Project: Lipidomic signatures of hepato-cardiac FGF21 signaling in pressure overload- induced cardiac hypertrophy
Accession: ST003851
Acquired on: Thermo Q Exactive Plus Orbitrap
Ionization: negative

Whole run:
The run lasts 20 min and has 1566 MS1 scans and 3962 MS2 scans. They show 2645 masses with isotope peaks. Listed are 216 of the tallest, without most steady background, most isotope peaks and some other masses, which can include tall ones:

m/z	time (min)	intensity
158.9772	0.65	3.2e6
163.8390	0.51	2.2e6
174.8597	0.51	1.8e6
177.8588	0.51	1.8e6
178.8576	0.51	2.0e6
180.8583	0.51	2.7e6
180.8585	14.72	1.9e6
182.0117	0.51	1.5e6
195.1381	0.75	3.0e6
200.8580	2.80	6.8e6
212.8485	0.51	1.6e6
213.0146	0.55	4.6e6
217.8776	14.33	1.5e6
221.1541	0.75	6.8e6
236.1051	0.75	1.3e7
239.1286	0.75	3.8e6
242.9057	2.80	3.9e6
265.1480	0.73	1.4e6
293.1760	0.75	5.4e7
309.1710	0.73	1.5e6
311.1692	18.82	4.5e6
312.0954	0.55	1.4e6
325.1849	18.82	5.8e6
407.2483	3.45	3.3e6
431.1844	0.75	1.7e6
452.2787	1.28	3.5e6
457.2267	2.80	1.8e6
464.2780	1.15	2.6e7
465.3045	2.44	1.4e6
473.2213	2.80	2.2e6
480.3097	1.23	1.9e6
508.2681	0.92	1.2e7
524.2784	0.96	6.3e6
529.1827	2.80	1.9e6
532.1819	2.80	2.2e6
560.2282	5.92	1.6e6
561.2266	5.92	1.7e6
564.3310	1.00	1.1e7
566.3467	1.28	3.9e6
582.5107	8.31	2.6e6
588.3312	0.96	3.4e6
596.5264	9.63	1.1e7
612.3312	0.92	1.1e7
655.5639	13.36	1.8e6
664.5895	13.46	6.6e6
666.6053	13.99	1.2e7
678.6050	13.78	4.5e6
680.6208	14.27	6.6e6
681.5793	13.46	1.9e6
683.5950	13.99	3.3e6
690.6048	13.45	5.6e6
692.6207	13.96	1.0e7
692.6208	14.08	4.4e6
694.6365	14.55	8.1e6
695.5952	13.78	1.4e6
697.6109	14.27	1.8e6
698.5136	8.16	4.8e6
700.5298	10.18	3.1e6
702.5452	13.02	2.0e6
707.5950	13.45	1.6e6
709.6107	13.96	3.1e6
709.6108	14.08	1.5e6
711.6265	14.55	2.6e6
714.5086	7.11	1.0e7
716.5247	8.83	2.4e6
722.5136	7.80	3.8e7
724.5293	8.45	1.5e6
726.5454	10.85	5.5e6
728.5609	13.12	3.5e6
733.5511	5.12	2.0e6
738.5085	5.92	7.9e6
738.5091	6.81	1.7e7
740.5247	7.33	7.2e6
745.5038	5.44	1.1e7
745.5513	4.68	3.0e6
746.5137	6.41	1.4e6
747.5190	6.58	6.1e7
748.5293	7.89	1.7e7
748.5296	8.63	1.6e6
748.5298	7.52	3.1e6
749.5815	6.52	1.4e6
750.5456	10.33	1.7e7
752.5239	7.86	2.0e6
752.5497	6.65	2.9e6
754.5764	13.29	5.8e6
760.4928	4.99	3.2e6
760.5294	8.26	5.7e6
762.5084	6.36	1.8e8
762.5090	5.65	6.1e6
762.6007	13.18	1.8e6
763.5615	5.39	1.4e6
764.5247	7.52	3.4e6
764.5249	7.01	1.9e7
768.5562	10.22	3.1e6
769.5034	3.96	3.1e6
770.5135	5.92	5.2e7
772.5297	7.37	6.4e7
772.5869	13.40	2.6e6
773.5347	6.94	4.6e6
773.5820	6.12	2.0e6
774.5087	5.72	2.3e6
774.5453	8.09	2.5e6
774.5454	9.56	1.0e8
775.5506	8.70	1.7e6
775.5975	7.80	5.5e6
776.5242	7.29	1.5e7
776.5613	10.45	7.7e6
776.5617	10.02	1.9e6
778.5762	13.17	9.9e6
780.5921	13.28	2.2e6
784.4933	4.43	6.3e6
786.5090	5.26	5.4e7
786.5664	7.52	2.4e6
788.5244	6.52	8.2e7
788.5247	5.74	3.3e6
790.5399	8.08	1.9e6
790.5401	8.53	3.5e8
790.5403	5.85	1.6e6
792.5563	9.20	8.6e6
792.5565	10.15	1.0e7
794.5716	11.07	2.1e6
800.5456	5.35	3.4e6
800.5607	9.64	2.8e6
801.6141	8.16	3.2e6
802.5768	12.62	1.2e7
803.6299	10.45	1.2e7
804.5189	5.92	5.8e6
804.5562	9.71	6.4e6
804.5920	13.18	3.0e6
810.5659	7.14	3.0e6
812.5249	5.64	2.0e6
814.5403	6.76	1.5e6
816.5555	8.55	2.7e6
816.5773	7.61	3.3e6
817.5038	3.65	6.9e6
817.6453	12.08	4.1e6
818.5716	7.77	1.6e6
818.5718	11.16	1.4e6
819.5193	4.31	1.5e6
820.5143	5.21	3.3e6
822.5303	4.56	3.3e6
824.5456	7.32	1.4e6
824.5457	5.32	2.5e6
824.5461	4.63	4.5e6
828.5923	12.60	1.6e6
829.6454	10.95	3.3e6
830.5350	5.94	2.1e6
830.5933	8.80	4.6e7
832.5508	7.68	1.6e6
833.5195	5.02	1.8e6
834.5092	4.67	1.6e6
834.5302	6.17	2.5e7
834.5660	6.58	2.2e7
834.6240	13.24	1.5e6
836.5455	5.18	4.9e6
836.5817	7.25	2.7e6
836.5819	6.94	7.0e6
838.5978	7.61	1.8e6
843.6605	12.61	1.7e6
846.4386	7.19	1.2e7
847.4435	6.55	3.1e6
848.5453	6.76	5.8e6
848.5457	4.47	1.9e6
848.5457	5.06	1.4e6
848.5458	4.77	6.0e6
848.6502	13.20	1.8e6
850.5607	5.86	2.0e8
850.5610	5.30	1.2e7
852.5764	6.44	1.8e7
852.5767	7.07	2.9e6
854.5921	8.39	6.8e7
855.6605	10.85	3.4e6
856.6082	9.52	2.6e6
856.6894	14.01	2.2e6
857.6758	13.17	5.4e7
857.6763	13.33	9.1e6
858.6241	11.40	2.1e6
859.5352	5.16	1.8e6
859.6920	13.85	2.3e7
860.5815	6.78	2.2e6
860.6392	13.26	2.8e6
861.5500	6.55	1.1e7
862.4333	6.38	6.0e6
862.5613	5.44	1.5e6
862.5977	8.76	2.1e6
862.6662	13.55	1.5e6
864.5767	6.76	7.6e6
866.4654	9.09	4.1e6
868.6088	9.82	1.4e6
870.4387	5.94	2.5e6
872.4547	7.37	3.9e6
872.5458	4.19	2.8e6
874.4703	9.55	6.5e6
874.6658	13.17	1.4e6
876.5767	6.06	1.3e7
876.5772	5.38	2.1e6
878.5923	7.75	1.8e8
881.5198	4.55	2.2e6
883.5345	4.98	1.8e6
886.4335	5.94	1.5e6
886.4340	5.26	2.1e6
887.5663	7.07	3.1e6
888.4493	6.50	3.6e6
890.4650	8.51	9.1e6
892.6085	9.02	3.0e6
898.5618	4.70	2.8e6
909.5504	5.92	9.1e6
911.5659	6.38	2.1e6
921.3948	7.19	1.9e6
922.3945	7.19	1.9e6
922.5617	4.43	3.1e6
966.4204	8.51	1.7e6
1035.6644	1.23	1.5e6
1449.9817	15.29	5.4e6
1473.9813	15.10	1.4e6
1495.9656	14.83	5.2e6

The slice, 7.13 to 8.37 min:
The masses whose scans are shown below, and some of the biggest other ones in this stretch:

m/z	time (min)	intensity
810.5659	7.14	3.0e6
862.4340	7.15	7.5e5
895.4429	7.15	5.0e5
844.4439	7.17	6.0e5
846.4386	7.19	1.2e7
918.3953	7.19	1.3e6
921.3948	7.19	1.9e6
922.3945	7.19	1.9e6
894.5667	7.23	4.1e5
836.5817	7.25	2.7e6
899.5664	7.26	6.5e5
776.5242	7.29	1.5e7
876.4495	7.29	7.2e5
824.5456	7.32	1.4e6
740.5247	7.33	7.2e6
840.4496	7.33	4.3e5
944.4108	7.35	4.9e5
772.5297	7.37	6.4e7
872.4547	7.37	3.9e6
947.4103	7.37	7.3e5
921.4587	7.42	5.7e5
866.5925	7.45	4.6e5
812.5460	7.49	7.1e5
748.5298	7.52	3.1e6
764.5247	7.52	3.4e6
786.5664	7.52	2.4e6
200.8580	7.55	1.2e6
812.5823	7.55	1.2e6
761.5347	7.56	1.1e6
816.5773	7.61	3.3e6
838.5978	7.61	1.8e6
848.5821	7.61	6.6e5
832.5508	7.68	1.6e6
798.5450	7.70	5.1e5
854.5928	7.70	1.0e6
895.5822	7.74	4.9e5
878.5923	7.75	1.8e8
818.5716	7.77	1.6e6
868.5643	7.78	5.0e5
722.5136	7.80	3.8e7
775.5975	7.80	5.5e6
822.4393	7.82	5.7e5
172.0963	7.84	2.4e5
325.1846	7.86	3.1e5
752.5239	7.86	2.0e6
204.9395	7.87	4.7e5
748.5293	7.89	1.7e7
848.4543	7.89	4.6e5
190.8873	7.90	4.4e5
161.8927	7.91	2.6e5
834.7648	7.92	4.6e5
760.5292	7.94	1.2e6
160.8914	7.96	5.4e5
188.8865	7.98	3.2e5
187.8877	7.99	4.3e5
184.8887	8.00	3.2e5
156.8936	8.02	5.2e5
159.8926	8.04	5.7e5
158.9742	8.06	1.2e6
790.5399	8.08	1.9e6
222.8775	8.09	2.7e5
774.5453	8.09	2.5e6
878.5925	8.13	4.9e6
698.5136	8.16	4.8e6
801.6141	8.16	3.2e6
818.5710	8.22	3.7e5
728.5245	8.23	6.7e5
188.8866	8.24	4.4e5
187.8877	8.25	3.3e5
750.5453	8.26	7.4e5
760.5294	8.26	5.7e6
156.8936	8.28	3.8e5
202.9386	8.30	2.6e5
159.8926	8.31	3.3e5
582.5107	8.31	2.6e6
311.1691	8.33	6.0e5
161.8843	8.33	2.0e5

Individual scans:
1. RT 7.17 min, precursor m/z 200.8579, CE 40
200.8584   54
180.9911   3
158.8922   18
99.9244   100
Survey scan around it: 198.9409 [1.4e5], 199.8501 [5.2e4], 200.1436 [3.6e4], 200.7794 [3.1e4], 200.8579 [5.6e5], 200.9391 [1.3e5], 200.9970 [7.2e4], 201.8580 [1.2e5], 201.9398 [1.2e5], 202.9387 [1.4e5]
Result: Reads as inorganic or metal-containing ion.

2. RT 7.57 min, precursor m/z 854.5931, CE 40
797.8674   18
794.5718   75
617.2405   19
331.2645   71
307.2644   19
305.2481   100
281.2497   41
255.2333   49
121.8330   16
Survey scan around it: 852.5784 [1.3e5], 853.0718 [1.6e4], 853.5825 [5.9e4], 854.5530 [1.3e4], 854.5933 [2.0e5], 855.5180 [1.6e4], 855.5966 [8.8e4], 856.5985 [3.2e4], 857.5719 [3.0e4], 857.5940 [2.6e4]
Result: Fragments are those of a phosphatidylcholine. Mass fits PC 38:4, C46H84NO8P, as [M+HCOO]-. Only the total of carbons and double bonds is known.
Annotated peaks:
  255.2333 C16H31O2-
  305.2481 C20H33O2-
  307.2644 C20H35O2-
  331.2645 C22H35O2-
  794.5718 C45H81NO8P-

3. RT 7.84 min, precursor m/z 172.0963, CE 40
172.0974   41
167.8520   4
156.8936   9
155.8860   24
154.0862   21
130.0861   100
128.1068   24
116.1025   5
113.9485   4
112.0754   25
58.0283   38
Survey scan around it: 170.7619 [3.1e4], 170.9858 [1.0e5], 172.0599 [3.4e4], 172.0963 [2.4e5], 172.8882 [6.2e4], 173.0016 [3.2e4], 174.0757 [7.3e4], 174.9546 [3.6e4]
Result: Ion formula C8H14NO3-; adduct and structure open.

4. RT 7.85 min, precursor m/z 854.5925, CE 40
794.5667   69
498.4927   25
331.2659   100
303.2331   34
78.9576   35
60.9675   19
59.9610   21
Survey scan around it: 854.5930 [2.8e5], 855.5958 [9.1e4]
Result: Ion formula probably C47H85NO10P-.

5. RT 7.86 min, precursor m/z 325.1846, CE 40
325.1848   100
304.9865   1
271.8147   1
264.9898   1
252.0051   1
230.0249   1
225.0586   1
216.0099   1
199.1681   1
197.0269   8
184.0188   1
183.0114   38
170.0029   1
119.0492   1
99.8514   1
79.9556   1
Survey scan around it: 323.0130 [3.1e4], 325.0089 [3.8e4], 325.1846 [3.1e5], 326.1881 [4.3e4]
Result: Ion formula probably C18H29O3S-. The call may need more than this one scan.
Annotated peaks:
  183.0114 C8H7O3S-
  197.0269 C9H9O3S-
  325.1848 C18H29O3S- (precursor)
Structure candidates for C18H30O3S [M-H]-, most likely first:
  0.13 4-dodecan-3-ylbenzenesulfonic acid, CCCCCCCCCC(CC)c1ccc(S(=O)(=O)O)cc1
  0.06 2-dodecylbenzenesulfonic acid, CCCCCCCCCCCCc1ccccc1S(=O)(=O)O
  0.06 4-dodecan-6-ylbenzenesulfonic acid, CCCCCCC(CCCCC)c1ccc(S(=O)(=O)O)cc1
  0.05 4-dodecan-5-ylbenzenesulfonic acid, CCCCCCCC(CCCC)c1ccc(S(=O)(=O)O)cc1
  0.05 Dodecylbenzenesulfonic acid, CCCCCCCCCCCCc1ccc(S(=O)(=O)O)cc1
  0.65 not listed

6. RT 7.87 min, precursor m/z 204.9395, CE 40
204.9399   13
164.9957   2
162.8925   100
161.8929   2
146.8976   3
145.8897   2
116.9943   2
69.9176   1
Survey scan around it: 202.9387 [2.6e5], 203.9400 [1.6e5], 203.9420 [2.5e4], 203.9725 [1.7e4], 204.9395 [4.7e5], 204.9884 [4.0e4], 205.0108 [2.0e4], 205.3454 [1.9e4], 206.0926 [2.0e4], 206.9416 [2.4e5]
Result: Reads as inorganic or metal-containing ion.

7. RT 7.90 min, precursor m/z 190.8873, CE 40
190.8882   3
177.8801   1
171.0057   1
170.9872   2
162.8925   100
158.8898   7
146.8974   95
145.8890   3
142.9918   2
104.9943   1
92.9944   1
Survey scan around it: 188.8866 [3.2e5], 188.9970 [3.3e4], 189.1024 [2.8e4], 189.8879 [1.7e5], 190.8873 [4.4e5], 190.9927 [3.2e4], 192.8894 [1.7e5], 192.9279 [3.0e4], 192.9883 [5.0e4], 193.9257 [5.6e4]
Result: Reads as inorganic or metal-containing ion.

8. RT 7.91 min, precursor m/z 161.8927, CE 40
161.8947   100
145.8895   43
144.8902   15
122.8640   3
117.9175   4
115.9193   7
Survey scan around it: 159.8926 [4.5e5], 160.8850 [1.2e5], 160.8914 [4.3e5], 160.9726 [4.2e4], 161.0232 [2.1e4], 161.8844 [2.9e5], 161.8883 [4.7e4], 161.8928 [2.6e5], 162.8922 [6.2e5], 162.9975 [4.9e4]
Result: Reads as inorganic or metal-containing ion. The spectrum may be mixed.

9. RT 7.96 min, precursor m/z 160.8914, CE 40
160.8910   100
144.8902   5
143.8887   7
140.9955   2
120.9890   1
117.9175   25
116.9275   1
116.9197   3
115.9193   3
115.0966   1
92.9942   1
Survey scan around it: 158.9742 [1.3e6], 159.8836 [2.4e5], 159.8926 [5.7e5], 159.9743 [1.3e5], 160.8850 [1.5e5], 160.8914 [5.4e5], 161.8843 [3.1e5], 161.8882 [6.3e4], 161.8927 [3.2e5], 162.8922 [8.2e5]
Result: Reads as inorganic or metal-containing ion.

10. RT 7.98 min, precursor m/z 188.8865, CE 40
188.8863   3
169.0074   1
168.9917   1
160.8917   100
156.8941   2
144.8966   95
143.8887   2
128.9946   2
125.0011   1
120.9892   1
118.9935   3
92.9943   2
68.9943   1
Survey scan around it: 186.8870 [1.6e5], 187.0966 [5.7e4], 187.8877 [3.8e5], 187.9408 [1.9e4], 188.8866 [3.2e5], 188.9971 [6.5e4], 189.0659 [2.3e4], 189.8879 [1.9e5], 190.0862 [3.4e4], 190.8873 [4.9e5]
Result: Reads as inorganic or metal-containing ion.

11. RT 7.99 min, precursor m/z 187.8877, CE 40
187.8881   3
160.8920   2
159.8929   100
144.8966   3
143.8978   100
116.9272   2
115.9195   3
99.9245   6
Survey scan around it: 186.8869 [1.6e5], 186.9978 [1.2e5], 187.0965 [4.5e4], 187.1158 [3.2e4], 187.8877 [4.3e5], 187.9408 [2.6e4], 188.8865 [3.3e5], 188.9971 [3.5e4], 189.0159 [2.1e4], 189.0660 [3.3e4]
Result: Reads as inorganic or metal-containing ion.

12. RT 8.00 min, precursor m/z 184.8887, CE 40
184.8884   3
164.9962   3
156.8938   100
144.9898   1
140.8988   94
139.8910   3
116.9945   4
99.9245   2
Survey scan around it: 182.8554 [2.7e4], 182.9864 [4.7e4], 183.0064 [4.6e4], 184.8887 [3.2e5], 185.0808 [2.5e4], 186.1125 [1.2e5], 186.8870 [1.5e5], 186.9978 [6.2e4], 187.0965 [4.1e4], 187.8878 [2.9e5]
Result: Reads as inorganic or metal-containing ion.

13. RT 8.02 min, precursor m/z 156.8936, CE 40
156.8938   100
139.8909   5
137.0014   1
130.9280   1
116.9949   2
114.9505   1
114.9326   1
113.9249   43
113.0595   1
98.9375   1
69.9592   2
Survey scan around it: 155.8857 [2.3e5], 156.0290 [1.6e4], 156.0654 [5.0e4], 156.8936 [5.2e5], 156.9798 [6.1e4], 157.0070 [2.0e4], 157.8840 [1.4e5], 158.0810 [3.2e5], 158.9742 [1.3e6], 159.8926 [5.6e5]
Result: Reads as inorganic or metal-containing ion.

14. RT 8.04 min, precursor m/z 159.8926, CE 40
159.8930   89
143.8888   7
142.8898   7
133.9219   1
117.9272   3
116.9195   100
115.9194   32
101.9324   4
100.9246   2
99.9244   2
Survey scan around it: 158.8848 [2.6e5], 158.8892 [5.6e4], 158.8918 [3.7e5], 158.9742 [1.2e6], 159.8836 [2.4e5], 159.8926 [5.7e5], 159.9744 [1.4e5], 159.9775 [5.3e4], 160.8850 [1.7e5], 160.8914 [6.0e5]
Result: Reads as inorganic or metal-containing ion.

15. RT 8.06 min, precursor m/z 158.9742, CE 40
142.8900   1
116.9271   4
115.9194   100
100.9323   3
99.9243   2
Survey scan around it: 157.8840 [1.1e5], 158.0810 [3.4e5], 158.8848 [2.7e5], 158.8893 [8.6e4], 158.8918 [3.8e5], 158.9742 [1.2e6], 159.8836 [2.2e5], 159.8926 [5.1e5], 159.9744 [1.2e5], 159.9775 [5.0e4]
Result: Reads as inorganic or metal-containing ion.

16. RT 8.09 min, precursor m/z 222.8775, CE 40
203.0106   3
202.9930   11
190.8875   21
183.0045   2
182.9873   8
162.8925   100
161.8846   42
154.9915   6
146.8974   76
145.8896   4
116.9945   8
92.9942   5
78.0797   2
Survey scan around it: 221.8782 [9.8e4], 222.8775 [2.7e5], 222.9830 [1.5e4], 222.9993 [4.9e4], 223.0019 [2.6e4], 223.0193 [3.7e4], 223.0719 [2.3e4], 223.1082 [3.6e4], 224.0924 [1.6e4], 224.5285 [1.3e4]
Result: Reads as inorganic or metal-containing ion.

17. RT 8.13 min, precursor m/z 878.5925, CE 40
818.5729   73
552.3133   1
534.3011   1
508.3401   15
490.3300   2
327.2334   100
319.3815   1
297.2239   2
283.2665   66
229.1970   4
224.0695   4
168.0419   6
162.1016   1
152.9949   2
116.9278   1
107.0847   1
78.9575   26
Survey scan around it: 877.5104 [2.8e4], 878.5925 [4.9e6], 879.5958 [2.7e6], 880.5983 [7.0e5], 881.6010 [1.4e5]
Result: Tentatively the lipid PC 40:6 (C48H84NO8P, [M+HCOO]-).

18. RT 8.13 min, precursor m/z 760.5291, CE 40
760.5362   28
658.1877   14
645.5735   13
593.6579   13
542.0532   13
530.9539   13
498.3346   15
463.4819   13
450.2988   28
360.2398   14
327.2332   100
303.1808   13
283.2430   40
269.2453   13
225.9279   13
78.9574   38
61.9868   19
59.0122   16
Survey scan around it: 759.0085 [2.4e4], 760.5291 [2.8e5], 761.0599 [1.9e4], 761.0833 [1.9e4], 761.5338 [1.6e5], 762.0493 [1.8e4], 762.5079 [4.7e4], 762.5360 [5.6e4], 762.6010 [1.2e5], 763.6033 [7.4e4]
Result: Ion formula C44H75NO7P-; adduct and structure open.

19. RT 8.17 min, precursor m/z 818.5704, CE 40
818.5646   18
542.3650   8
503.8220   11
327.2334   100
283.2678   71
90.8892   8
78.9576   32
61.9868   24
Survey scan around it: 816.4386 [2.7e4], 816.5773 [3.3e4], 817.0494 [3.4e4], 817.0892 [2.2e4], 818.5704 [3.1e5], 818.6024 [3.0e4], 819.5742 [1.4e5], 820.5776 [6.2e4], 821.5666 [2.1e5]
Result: Ion formula C47H81NO8P-; adduct and structure open. A better scan would help confirm this.

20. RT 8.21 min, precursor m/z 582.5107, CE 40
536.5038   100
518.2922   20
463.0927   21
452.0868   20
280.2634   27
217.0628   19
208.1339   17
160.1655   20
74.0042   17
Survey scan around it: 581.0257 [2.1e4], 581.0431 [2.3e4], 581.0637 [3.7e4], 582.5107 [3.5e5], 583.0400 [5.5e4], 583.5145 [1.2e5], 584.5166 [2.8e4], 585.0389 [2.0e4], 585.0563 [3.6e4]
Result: Ion formula C35H68NO5-; adduct and structure open. Class: Sphingolipids.
Annotated peaks:
  208.1339 C12H18NO2-
  280.2634 C18H34NO-
  536.5038 C34H66NO3-

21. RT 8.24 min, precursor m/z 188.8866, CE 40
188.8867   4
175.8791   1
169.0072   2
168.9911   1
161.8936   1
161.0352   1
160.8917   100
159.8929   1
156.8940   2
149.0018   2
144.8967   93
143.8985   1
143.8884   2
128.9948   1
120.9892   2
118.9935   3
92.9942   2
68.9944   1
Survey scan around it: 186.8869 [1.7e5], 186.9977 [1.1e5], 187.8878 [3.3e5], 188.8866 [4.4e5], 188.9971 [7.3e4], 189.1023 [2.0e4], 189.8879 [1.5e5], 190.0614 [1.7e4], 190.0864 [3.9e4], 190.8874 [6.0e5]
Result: Reads as inorganic or metal-containing ion.

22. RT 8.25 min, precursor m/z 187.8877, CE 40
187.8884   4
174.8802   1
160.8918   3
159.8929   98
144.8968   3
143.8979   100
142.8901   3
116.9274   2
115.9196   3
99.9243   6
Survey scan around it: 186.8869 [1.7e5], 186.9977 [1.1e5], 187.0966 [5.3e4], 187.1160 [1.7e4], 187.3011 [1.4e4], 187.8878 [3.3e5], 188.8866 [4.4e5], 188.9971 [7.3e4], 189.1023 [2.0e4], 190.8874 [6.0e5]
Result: Reads as inorganic or metal-containing ion.

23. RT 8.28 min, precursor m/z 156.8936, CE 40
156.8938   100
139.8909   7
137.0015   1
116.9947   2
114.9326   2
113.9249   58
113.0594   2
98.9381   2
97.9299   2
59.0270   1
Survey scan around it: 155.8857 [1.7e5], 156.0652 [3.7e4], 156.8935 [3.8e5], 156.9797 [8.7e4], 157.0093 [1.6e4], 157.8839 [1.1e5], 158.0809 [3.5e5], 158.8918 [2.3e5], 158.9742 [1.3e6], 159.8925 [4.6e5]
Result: Reads as inorganic or metal-containing ion.

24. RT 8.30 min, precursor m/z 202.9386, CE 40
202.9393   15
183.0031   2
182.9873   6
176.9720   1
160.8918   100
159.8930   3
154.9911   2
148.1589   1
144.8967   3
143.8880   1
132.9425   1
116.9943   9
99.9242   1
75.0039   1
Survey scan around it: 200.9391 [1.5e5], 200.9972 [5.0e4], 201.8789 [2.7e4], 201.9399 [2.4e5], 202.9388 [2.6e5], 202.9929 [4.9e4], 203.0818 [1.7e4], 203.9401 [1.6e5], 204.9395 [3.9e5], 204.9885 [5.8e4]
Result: Reads as inorganic or metal-containing ion.

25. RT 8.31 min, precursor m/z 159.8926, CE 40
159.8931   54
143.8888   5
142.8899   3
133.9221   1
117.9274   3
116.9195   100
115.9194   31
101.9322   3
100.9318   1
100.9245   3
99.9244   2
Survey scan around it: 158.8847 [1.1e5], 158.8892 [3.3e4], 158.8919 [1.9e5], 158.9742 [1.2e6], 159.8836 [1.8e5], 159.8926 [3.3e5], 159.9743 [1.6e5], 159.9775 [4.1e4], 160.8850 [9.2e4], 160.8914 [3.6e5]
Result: Reads as inorganic or metal-containing ion. The spectrum may be mixed.

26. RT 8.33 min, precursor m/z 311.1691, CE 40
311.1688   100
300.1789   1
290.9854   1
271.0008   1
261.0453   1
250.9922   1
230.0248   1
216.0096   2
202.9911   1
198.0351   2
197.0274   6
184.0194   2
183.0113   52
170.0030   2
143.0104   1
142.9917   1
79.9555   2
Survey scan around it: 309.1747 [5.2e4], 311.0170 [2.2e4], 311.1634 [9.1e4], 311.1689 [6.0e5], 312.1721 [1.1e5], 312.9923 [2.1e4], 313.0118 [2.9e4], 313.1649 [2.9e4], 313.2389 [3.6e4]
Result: Likely formula C17H28O3S ([M-H]-, ion C17H27O3S-). The call may need more than this one scan.
Annotated peaks:
  183.0113 C8H7O3S-
  197.0274 C9H9O3S-
  311.1688 C17H27O3S- (precursor)
Structure candidates for C17H28O3S [M-H]-, most likely first:
  0.09 4-undecan-3-ylbenzenesulfonic acid, CCCCCCCCC(CC)c1ccc(S(=O)(=O)O)cc1
  0.08 4-undecan-6-ylbenzenesulfonic acid, CCCCCC(CCCCC)c1ccc(S(=O)(=O)O)cc1
  0.05 C11-LAS, CCCCCCC(CCCC)c1ccc(S(=O)(=O)O)cc1
  0.05 4-undecan-2-ylbenzenesulfonic acid, CCCCCCCCCC(C)c1ccc(S(=O)(=O)O)cc1
  0.73 not listed

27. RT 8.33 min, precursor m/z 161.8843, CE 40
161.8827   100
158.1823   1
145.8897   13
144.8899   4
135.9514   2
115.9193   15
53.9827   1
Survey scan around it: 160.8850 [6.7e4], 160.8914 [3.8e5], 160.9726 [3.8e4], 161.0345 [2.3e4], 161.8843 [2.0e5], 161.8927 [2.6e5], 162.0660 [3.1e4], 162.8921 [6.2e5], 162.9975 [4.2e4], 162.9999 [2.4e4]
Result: Reads as inorganic or metal-containing ion. The spectrum may be mixed.

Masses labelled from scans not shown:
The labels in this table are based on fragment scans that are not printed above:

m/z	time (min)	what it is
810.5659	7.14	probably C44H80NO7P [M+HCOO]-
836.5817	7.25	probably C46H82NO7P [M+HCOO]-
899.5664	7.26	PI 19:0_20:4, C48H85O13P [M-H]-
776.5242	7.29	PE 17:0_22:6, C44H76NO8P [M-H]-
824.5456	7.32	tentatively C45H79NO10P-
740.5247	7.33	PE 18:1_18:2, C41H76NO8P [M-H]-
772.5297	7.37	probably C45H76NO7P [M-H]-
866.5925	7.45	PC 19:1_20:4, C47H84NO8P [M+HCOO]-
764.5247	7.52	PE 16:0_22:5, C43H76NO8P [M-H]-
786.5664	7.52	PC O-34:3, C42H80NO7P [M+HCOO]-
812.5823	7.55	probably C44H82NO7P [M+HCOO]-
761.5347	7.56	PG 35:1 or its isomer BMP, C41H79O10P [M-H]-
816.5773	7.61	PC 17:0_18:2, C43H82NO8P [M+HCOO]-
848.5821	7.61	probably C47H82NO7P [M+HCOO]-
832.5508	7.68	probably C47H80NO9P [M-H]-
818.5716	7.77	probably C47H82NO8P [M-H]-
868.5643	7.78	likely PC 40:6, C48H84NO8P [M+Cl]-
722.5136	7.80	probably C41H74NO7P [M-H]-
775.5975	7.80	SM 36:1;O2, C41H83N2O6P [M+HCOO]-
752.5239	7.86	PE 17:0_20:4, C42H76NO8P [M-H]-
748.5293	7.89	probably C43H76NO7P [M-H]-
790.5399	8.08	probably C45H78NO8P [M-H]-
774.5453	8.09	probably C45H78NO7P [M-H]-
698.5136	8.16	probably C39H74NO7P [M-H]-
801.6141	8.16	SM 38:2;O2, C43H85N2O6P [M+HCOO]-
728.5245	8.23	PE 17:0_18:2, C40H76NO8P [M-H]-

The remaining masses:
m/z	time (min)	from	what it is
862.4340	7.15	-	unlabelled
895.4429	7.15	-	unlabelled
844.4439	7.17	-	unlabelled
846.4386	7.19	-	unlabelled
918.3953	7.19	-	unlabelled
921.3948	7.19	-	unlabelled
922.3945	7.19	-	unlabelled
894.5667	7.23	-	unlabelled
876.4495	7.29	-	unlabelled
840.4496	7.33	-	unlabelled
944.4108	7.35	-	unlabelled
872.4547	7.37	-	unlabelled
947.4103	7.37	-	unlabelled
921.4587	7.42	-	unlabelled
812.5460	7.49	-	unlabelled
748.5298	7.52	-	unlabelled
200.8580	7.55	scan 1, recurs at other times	probably an inorganic or metal-containing ion (perhaps background, or a peak's tail)
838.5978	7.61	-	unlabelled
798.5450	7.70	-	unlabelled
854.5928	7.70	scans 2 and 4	PC 38:4, C46H84NO8P [M+HCOO]-
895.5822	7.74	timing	probably [M+NO3]- of the molecule that gives 868.5643 (likely PC 40:6)
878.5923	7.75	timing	probably [M+HCOO]- of the molecule that gives 868.5643 (likely PC 40:6)
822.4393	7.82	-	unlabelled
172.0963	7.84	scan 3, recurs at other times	probably C8H14NO3- (perhaps background, or a peak's tail)
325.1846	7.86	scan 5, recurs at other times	tentatively C18H29O3S- (perhaps background, or a peak's tail)
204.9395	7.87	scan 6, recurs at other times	probably an inorganic or metal-containing ion (perhaps background, or a peak's tail)
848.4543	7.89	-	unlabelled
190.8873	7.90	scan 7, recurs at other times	probably an inorganic or metal-containing ion (perhaps background, or a peak's tail)
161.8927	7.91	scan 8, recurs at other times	probably an inorganic or metal-containing ion (perhaps background, or a peak's tail)
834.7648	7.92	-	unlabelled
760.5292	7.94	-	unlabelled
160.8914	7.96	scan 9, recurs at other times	probably an inorganic or metal-containing ion (perhaps background, or a peak's tail)
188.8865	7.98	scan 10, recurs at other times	probably an inorganic or metal-containing ion (perhaps background, or a peak's tail)
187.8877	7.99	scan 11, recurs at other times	probably an inorganic or metal-containing ion (perhaps background, or a peak's tail)
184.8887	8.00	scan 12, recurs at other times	probably an inorganic or metal-containing ion (perhaps background, or a peak's tail)
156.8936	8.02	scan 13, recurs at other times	probably an inorganic or metal-containing ion (perhaps background, or a peak's tail)
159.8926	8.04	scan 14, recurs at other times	probably an inorganic or metal-containing ion (perhaps background, or a peak's tail)
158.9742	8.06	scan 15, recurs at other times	probably an inorganic or metal-containing ion (perhaps background, or a peak's tail)
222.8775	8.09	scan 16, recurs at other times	probably an inorganic or metal-containing ion (perhaps background, or a peak's tail)
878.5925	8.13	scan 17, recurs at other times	tentatively PC 40:6, C48H84NO8P [M+HCOO]- (perhaps background, or a peak's tail)
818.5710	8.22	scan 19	probably C47H81NO8P-
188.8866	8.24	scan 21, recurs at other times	probably an inorganic or metal-containing ion (perhaps background, or a peak's tail)
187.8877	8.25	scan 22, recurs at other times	probably an inorganic or metal-containing ion (perhaps background, or a peak's tail)
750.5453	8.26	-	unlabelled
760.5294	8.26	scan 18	probably C44H75NO7P-
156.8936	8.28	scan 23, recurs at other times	probably an inorganic or metal-containing ion (perhaps background, or a peak's tail)
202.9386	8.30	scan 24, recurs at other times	probably an inorganic or metal-containing ion (perhaps background, or a peak's tail)
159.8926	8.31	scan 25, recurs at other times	probably an inorganic or metal-containing ion (perhaps background, or a peak's tail)
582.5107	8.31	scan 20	C35H68NO5-
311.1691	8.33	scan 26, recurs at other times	probably C17H28O3S [M-H]- (perhaps background, or a peak's tail)
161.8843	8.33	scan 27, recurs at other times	probably an inorganic or metal-containing ion (perhaps background, or a peak's tail)

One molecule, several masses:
- At 7.78 min, 3 masses probably come from one molecule, likely PC 40:6 (C48H84NO8P): 868.5643 [M+Cl]-, 878.5923 [M+HCOO]- and 895.5822 [M+NO3]-.